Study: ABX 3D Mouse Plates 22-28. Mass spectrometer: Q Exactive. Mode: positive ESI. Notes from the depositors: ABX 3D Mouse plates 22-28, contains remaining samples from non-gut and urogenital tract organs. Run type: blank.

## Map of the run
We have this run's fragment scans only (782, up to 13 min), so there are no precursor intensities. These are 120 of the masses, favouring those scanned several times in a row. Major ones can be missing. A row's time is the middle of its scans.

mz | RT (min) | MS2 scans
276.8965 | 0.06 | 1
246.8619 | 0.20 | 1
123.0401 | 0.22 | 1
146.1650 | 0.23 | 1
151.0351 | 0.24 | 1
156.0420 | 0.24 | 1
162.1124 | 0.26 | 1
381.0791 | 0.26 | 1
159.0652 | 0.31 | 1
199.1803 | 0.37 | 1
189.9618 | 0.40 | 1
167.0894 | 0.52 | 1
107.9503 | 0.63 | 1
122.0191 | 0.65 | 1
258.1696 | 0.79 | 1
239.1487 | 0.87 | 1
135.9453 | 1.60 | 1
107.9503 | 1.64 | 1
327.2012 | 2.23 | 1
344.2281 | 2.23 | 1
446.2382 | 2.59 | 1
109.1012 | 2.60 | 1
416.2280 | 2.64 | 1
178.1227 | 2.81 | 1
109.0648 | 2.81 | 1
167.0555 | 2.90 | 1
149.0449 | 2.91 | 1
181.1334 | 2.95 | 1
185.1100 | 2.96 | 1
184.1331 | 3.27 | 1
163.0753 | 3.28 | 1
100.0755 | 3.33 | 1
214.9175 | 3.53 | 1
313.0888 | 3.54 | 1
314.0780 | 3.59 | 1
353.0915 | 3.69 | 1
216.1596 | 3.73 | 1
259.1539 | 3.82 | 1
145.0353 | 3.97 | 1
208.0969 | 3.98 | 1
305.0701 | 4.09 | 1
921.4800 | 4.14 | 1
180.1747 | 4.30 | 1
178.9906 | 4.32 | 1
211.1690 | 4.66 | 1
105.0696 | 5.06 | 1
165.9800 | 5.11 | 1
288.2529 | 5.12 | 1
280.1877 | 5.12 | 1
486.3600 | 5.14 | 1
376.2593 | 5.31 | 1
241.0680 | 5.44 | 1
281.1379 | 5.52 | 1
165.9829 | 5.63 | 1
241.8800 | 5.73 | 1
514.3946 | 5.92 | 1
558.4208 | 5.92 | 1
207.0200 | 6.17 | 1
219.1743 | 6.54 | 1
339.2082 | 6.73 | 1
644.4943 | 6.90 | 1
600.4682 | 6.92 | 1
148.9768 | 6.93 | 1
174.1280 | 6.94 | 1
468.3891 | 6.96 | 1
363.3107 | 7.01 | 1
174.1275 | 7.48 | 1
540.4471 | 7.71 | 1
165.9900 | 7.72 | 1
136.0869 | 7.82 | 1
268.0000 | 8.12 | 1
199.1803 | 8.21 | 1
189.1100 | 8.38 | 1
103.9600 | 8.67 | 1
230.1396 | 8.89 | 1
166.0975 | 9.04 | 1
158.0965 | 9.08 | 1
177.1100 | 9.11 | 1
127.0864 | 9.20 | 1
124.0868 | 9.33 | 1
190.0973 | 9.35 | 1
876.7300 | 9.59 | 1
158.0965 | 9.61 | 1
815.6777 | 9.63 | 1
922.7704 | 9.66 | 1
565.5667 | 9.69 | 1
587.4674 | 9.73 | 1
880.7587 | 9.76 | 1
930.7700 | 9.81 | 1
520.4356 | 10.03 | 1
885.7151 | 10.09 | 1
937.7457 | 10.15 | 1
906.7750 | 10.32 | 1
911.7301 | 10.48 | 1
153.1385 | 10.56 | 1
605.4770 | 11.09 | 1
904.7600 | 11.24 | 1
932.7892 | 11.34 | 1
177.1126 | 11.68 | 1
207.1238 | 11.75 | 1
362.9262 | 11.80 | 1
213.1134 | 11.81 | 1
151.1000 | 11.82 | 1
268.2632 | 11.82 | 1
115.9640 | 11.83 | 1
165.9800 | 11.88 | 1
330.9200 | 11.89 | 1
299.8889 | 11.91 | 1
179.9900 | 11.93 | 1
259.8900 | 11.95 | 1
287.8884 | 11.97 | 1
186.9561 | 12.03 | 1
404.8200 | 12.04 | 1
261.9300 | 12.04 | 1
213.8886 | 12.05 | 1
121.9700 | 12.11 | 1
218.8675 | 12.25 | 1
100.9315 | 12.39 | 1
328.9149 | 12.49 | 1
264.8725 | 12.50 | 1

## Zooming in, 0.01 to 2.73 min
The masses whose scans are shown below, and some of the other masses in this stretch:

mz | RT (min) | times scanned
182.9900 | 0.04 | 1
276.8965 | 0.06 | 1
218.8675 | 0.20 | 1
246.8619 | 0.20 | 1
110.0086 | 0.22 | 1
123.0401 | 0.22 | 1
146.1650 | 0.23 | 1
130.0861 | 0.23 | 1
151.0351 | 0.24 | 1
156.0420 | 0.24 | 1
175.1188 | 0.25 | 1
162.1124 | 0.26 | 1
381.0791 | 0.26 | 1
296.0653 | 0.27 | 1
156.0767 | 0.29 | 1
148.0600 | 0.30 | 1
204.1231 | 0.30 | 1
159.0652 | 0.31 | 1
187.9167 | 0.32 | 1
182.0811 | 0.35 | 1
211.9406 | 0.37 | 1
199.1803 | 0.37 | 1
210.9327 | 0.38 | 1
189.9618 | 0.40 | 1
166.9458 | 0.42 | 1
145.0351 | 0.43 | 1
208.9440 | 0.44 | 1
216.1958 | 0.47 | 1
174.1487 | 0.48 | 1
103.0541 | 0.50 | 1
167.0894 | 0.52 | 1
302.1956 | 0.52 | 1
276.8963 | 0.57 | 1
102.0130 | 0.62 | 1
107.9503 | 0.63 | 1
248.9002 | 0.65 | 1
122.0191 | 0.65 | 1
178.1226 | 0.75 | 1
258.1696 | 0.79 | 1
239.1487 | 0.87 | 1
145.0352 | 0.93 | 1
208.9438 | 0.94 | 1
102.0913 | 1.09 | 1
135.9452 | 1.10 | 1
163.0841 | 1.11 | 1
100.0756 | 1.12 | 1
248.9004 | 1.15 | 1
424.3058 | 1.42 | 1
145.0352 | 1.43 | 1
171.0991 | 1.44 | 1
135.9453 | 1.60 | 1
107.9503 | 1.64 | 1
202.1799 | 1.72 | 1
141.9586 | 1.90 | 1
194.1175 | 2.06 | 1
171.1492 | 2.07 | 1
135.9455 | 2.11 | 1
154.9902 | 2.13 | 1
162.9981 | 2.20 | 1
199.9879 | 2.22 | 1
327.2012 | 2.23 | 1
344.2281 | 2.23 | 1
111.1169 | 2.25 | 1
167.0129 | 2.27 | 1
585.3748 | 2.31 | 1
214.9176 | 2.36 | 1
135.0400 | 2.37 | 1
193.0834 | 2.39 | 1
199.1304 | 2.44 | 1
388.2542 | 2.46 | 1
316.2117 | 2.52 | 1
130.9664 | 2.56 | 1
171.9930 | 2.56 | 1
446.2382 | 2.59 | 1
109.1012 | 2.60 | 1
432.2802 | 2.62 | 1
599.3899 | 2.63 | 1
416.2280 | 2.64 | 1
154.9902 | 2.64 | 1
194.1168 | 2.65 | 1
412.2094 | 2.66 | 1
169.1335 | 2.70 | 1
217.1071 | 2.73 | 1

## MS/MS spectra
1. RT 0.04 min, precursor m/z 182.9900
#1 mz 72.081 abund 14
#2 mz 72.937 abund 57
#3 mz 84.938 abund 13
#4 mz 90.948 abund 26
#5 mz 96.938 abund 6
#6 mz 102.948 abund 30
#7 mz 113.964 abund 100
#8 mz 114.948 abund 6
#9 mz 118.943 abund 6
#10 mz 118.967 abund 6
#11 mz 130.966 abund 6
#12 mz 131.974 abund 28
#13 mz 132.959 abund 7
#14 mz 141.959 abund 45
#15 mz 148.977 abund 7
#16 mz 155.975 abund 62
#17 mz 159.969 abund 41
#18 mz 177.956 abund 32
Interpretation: Likely inorganic or metal-containing ion. (p = 0.80)

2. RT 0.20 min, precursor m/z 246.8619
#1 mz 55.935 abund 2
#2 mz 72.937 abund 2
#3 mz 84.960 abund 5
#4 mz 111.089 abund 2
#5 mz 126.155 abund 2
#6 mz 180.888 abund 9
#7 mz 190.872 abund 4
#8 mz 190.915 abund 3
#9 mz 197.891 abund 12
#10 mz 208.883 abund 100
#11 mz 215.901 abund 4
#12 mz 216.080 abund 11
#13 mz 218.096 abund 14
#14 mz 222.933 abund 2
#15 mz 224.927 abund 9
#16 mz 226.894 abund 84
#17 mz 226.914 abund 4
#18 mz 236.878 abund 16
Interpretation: Likely inorganic or metal-containing ion. (p = 0.80)

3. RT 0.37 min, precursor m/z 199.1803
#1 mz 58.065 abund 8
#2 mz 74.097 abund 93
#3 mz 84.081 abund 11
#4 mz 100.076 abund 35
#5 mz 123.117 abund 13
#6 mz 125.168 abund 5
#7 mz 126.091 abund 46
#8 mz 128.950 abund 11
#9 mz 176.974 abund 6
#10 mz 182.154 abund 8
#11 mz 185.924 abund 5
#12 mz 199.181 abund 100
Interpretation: The ion is C11H23N2O+. (p = 0.94).
Structure candidates for C11H22N2O [M+H]+, most likely first:
2-amino-N,N-diethylcyclohexane-1-carboxamide, CCN(CC)C(=O)C1CCCCC1N, p=0.21
something else, p=0.79
Peak formulas, by exact mass:
58.065 = C3H8N+
74.097 = C4H12N+
84.081 = C5H10N+
100.076 = C5H10NO+ (loss of C6H13N)
123.117 = C9H15+ (loss of C2H8N2O)
126.091 = C7H12NO+ (loss of C4H11N)
182.154 = C11H20NO+ (loss of NH3)
199.181 = precursor

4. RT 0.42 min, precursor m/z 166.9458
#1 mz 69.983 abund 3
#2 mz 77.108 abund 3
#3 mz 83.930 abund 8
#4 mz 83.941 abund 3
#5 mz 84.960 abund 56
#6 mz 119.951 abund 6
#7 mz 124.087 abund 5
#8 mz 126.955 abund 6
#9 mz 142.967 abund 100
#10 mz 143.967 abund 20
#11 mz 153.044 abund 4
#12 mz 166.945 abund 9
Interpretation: Likely inorganic or metal-containing ion. (p = 0.80)

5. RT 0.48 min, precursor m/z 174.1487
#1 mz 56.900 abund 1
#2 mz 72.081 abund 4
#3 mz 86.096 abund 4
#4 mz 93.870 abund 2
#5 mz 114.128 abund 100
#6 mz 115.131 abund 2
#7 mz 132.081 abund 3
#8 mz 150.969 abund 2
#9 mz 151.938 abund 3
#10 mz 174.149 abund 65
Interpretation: Ion C9H20NO2+, likely [M+H]+ of C9H19NO2; structure open. (p = 0.98).
Structure candidates for C9H19NO2 [M+H]+, most likely first:
Imagabalin, CCCC(C)CC(N)CC(=O)O, p=0.28
3-(3-methylbutylamino)butanoic acid, CC(C)CCNC(C)CC(=O)O, p=0.03
something else, p=0.69
Peak formulas, by exact mass:
114.128 = C7H16N+ (loss of C2H4O2)
174.149 = precursor

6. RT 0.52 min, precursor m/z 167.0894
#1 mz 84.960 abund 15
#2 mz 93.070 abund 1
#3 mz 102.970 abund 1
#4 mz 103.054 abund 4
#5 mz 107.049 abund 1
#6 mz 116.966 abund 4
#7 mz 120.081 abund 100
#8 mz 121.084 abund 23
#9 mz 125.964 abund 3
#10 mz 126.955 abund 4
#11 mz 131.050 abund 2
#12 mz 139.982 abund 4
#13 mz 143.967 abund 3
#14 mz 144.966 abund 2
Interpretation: Likely Phenylalanine, NC(Cc1ccccc1)C(=O)O (C9H11NO2, [M+H]+). What was isolated is the M+1 isotope of that ion. (p = 0.86)

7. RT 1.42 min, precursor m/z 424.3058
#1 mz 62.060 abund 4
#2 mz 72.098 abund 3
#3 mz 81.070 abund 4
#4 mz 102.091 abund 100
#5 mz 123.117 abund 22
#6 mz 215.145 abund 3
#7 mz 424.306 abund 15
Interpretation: The ion is C24H42NO5+. (p = 0.99).
Peak formulas, by exact mass:
102.091 = C5H12NO+
123.117 = C9H15+
424.306 = precursor

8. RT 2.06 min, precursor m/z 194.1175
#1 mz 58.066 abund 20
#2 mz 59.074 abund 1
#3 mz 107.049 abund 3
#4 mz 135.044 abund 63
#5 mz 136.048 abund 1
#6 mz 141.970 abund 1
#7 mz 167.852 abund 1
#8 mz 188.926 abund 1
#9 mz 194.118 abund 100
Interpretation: [M]+ of C11H16NO2; best candidate, uncertain: (4-carboxyphenyl)methyl-trimethylazanium, C[N+](C)(C)Cc1ccc(C(=O)O)cc1. (p = 0.58).
Structure candidates for C11H16NO2 [M]+, most likely first:
(4-carboxyphenyl)methyl-trimethylazanium, C[N+](C)(C)Cc1ccc(C(=O)O)cc1, p=0.58
(3-carboxyphenyl)methyl-trimethylazanium, C[N+](C)(C)Cc1cccc(C(=O)O)c1, p=0.06
something else, p=0.36
Peak formulas, by exact mass:
58.066 = C3H8N+
107.049 = C7H7O+ (loss of C4H9NO)
135.044 = C8H7O2+ (loss of C3H9N)
194.118 = precursor

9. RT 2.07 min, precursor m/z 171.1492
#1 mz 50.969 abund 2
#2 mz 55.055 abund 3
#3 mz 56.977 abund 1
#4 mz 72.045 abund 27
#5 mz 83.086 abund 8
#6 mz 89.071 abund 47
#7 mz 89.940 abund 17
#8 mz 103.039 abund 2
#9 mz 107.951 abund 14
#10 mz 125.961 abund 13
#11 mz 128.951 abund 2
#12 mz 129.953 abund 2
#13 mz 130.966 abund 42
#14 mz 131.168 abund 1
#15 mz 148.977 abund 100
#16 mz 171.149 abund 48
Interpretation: Tentative composition C9H19N2O+. Some main peaks are unassigned, so the spectrum may be mixed.

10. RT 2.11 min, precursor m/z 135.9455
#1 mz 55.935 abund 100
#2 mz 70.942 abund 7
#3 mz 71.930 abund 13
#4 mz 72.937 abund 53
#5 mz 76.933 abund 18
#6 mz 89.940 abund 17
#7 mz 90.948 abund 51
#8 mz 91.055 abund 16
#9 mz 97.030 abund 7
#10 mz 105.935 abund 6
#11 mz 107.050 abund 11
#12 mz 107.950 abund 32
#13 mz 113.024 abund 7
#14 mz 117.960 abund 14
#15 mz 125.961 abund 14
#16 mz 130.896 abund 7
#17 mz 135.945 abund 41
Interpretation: Likely inorganic or metal-containing ion. (p = 0.80)

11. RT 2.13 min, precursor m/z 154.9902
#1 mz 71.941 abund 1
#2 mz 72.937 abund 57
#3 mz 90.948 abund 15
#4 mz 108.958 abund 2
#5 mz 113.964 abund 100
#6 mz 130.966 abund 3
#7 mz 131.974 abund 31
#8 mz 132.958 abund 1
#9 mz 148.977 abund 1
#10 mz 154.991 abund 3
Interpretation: Likely inorganic or metal-containing ion. (p = 0.80)

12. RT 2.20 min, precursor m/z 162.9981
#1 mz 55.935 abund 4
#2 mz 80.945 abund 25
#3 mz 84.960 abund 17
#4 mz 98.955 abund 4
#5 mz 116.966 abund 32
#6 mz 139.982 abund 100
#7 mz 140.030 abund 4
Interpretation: Likely inorganic or metal-containing ion. (p = 0.80)

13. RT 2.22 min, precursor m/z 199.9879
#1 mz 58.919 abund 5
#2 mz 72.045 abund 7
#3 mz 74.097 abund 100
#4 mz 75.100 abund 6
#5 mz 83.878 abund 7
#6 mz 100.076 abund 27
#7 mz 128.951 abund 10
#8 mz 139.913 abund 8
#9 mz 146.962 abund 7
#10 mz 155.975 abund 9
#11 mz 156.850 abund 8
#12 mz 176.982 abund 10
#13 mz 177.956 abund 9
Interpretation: Likely inorganic or metal-containing ion. A better scan would help confirm this. (p = 0.78)

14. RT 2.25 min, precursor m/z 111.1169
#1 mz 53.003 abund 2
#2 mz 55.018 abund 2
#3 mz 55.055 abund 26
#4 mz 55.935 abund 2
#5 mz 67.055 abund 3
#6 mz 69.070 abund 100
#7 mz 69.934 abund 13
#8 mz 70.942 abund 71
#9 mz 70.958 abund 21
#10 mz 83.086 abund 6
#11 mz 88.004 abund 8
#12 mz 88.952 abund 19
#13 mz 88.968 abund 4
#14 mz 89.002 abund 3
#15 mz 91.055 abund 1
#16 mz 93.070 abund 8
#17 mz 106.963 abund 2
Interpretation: The ion is C8H15+. (p = 1.00).
Peak formulas, by exact mass:
55.055 = C4H7+ (loss of C4H8)
69.070 = C5H9+ (loss of C3H6)
83.086 = C6H11+ (loss of C2H4)

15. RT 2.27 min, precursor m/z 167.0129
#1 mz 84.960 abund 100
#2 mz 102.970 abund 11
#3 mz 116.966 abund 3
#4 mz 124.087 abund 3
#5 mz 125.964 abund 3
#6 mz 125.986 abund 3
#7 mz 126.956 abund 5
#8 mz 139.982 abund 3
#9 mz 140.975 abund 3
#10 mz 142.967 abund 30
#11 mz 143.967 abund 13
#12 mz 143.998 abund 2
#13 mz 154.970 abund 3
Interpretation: Likely inorganic or metal-containing ion. (p = 0.80)

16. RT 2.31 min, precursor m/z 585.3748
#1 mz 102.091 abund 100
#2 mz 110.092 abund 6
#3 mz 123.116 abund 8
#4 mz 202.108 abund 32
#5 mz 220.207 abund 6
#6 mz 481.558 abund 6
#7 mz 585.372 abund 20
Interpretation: Tentative composition C30H53N2O9+. (p = 0.69).
Structure candidates for C30H52N2O9 [M+H]+, most likely first:
CC1(C)CC(OC(=O)CCC(=O)OC2CC(C)(C)N(CCOC(=O)CCC(=O)O)C(C)(C)C2)CC(C)(C)N1CCO (in silico), p=0.10
something else, p=0.90
Peak formulas, by exact mass:
102.091 = C5H12NO+
123.116 = C9H15+
202.108 = C9H16NO4+
220.207 = C15H26N+
585.372 = precursor

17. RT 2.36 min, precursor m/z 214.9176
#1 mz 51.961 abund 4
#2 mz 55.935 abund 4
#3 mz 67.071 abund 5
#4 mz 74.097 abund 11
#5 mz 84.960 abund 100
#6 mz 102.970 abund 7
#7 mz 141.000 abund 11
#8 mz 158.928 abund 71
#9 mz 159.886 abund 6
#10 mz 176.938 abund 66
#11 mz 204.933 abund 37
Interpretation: Likely inorganic or metal-containing ion. (p = 0.80)

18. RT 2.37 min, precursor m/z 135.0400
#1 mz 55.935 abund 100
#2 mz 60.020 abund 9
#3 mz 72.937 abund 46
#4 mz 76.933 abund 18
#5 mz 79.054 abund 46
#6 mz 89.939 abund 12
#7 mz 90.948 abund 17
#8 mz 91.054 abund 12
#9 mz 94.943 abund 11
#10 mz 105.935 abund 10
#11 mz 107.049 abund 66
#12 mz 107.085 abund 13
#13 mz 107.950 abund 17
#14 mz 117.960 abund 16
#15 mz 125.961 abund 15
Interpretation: Small ions: 79.054 C6H7+. Formula: undetermined. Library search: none.

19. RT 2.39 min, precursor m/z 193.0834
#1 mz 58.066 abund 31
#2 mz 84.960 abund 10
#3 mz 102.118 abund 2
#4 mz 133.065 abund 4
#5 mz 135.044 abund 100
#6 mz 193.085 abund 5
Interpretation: Tentative composition C7H9N6O+. This ion alone may not settle the call.

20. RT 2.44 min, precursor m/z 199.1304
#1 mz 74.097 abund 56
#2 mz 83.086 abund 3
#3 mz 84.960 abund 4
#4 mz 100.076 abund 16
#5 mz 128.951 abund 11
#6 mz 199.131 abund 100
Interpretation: Small ions: 74.097 C4H12N+. Formula: undetermined. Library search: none.

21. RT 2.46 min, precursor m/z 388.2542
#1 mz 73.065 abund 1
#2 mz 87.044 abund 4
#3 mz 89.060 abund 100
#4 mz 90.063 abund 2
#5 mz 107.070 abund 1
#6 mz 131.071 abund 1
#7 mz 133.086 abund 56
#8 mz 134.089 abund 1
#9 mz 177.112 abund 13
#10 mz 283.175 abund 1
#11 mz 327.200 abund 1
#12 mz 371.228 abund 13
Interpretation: Likely Octaethylene glycol, OCCOCCOCCOCCOCCOCCOCCOCCO (C16H34O9, [M+NH4]+). (p = 0.90).
Structure candidates for C16H34O9 [M+NH4]+, most likely first:
Octaethylene glycol, OCCOCCOCCOCCOCCOCCOCCOCCO, p=0.90
something else, p=0.10
Peak formulas, by exact mass:
89.060 = C4H9O2+ from *CCOCCO
133.086 = C6H13O3+ from *CCOCCOCCO
177.112 = C8H17O4+ from *CCOCCOCCOCCO
371.228 = C16H35O9+ (loss of NH3)

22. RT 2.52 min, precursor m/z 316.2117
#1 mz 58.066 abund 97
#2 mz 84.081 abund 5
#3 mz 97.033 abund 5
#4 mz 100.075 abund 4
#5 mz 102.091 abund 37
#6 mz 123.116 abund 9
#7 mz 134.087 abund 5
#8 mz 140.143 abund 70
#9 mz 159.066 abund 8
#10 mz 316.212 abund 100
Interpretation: Tentative composition C16H30NO5+. A better scan would help confirm this. (p = 0.72).
Peak formulas, by exact mass:
58.066 = C3H8N+
84.081 = C5H10N+
100.075 = C5H10NO+
102.091 = C5H12NO+
123.116 = C9H15+
140.143 = C9H18N+
159.066 = C7H11O4+
316.212 = precursor

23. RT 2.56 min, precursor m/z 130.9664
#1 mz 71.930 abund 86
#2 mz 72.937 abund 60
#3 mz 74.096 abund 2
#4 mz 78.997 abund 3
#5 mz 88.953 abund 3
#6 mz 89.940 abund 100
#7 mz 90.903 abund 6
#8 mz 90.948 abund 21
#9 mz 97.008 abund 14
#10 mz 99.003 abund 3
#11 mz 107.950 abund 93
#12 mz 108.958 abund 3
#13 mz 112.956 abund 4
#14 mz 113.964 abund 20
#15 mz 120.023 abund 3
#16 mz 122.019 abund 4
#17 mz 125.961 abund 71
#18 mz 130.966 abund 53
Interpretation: Likely inorganic or metal-containing ion. (p = 0.80)

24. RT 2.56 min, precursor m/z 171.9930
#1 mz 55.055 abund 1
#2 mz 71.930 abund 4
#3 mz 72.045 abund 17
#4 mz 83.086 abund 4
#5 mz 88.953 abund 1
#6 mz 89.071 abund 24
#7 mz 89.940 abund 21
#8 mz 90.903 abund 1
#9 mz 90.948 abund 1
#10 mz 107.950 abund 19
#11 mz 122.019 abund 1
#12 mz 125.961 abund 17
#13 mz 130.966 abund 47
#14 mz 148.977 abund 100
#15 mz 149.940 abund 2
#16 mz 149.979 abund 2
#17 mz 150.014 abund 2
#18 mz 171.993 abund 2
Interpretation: Likely inorganic or metal-containing ion. (p = 0.80)

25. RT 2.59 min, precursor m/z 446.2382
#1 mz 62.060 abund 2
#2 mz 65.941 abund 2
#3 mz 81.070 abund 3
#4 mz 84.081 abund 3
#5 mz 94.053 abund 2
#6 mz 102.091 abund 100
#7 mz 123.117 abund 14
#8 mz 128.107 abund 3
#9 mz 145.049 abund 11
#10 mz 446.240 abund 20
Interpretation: Tentative composition C21H36NO9+. (p = 0.52).
Peak formulas, by exact mass:
102.091 = C5H12NO+
123.117 = C9H15+
145.049 = C6H9O4+
446.240 = precursor

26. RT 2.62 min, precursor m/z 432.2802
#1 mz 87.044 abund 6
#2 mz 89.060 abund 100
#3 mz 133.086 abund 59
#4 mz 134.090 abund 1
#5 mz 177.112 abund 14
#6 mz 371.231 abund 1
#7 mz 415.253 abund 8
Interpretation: Likely Nonaethylene glycol, OCCOCCOCCOCCOCCOCCOCCOCCOCCO (C18H38O10, [M+NH4]+). (p = 0.88).
Structure candidates for C18H38O10 [M+NH4]+, most likely first:
Nonaethylene glycol, OCCOCCOCCOCCOCCOCCOCCOCCOCCO, p=0.88
something else, p=0.12
Peak formulas, by exact mass:
87.044 = C4H7O2+
89.060 = C4H9O2+ from *CCOCCO
133.086 = C6H13O3+ from *CCOCCOCCO
177.112 = C8H17O4+ from *CCOCCOCCOCCO
415.253 = C18H39O10+ (loss of NH3)

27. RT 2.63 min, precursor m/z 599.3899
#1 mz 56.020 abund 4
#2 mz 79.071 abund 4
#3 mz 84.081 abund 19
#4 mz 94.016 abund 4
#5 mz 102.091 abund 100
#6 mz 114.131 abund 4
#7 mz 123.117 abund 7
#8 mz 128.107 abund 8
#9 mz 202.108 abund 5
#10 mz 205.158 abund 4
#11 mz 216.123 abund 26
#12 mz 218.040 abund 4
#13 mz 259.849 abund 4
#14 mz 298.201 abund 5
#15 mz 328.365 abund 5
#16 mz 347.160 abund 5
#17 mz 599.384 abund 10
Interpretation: Small ions: 128.107 C7H14NO+, 123.117 C9H15+, 102.091 C5H12NO+, 84.081 C5H10N+. Formula: undetermined. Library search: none.

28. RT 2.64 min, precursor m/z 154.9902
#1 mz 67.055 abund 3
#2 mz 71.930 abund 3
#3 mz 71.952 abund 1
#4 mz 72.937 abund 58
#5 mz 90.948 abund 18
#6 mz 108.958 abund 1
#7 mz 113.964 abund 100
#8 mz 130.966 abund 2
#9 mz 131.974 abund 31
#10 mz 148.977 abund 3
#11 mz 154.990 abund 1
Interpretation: Likely inorganic or metal-containing ion. (p = 0.80)

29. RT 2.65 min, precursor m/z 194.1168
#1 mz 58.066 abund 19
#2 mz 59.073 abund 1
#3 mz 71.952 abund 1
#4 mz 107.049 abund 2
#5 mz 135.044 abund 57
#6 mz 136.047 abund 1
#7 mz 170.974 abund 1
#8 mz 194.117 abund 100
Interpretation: [M]+ of C11H16NO2; best candidate, uncertain: (4-carboxyphenyl)methyl-trimethylazanium, C[N+](C)(C)Cc1ccc(C(=O)O)cc1. (p = 0.58).
Structure candidates for C11H16NO2 [M]+, most likely first:
(4-carboxyphenyl)methyl-trimethylazanium, C[N+](C)(C)Cc1ccc(C(=O)O)cc1, p=0.58
(3-carboxyphenyl)methyl-trimethylazanium, C[N+](C)(C)Cc1cccc(C(=O)O)c1, p=0.06
something else, p=0.36
Peak formulas, by exact mass:
58.066 = C3H8N+
107.049 = C7H7O+ (loss of C4H9NO)
135.044 = C8H7O2+ (loss of C3H9N)
194.117 = precursor

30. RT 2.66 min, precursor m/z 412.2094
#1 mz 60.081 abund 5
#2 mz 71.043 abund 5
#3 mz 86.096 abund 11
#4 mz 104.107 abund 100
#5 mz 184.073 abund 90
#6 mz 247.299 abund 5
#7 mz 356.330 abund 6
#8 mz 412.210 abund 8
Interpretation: A weak lead: LPC 9:1;O, C17H34NO8P, [M+H]+. (p = 0.74).
Peak formulas, by exact mass:
60.081 = C3H10N+
86.096 = C5H12N+
104.107 = C5H14NO+
184.073 = C5H15NO4P+
412.210 = precursor

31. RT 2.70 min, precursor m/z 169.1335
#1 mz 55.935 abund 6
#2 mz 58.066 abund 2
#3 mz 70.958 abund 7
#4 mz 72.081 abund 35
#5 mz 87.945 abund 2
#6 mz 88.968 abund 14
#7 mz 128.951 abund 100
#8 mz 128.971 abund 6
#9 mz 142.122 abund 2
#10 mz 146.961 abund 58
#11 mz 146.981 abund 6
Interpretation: Tentative composition C9H17N2O+. This ion alone may not settle the call. Some main peaks are unassigned, so the spectrum may be mixed.

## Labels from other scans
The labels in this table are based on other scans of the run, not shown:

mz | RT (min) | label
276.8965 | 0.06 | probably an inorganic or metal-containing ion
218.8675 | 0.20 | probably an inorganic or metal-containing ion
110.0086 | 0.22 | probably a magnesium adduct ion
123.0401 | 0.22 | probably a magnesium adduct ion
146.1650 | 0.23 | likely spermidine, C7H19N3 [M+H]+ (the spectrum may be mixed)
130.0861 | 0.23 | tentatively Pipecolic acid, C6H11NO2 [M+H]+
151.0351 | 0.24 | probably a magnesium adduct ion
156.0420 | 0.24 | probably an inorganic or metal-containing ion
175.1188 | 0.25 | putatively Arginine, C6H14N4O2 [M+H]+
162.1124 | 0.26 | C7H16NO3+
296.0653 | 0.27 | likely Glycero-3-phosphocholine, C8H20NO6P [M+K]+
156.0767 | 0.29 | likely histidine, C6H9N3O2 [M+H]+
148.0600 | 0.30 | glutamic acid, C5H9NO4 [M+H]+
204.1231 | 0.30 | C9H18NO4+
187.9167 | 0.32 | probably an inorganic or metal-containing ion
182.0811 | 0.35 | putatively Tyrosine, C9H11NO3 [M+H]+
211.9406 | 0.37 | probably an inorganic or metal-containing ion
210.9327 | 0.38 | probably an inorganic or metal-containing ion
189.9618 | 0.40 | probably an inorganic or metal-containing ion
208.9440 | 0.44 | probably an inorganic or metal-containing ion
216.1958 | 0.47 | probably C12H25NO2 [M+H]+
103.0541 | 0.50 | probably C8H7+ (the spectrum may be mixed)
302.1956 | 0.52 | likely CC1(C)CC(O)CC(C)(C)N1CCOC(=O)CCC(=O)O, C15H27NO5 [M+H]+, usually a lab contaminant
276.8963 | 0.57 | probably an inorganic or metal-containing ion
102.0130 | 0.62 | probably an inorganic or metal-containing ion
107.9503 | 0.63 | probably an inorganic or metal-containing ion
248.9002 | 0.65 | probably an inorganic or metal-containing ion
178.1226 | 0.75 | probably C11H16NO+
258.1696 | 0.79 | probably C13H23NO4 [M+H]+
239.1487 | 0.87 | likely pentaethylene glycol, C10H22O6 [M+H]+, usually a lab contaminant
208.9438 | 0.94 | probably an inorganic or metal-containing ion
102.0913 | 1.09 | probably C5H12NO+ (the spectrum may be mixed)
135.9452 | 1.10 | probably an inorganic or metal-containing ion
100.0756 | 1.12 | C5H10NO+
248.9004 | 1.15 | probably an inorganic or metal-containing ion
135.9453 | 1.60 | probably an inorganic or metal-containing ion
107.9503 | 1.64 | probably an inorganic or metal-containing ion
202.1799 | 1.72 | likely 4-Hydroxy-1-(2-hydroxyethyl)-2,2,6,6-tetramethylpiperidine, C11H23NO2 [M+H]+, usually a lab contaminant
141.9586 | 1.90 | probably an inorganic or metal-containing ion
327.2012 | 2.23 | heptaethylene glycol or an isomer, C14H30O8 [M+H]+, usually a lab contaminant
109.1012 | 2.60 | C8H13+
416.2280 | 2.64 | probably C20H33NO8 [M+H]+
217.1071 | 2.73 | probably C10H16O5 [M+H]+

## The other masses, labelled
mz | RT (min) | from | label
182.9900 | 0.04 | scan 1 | probably an inorganic or metal-containing ion
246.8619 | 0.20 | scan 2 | probably an inorganic or metal-containing ion
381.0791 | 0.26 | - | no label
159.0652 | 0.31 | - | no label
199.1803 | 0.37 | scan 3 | C11H23N2O+
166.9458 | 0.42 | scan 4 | probably an inorganic or metal-containing ion
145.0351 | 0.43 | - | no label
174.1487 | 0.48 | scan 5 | probably C9H19NO2 [M+H]+
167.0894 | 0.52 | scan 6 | perhaps an isotope peak of C9H12NO2+
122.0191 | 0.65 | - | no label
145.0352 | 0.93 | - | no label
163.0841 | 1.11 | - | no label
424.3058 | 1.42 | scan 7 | C24H42NO5+
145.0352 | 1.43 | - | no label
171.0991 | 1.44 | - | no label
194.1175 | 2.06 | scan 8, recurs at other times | tentatively (4-carboxyphenyl)methyl-trimethylazanium, C11H16NO2 [M]+, usually a lab contaminant (perhaps background, or a peak's tail)
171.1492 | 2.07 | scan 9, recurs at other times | tentatively C9H19N2O+ (the spectrum may be mixed) (perhaps background, or a peak's tail)
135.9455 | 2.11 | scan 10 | probably an inorganic or metal-containing ion
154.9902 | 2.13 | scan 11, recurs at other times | probably an inorganic or metal-containing ion (perhaps background, or a peak's tail)
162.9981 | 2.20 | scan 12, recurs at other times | probably an inorganic or metal-containing ion (perhaps background, or a peak's tail)
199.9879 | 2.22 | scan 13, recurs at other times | probably an inorganic or metal-containing ion (perhaps background, or a peak's tail)
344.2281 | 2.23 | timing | probably [M+NH4]+ of the molecule that gives 327.2012 (heptaethylene glycol or an isomer), usually a lab contaminant
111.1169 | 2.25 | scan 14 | C8H15+
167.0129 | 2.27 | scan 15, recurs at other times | probably an inorganic or metal-containing ion (perhaps background, or a peak's tail)
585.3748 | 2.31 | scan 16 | tentatively C30H53N2O9+
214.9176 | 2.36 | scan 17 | probably an inorganic or metal-containing ion
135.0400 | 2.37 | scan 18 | no label
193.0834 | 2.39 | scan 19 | tentatively C7H9N6O+
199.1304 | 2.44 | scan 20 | no label
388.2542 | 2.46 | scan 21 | likely Octaethylene glycol, C16H34O9 [M+NH4]+, usually a lab contaminant
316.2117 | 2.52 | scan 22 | tentatively C16H30NO5+
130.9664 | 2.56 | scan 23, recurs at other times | probably an inorganic or metal-containing ion (perhaps background, or a peak's tail)
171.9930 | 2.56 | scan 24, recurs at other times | probably an inorganic or metal-containing ion (perhaps background, or a peak's tail)
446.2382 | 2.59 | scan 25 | tentatively C21H36NO9+
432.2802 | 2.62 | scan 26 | likely Nonaethylene glycol, C18H38O10 [M+NH4]+, usually a lab contaminant
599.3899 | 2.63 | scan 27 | no label
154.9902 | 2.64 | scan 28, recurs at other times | probably an inorganic or metal-containing ion (perhaps background, or a peak's tail)
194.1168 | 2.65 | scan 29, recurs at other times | tentatively (4-carboxyphenyl)methyl-trimethylazanium, C11H16NO2 [M]+, usually a lab contaminant (perhaps background, or a peak's tail)
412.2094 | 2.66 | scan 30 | tentatively LPC 9:1;O, C17H34NO8P [M+H]+
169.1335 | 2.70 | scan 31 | tentatively C9H17N2O+ (the spectrum may be mixed)

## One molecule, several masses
- At 2.23 min, 2 masses probably come from one molecule, heptaethylene glycol or an isomer (C14H30O8), usually a lab contaminant: 327.2012 [M+H]+ and 344.2281 [M+NH4]+.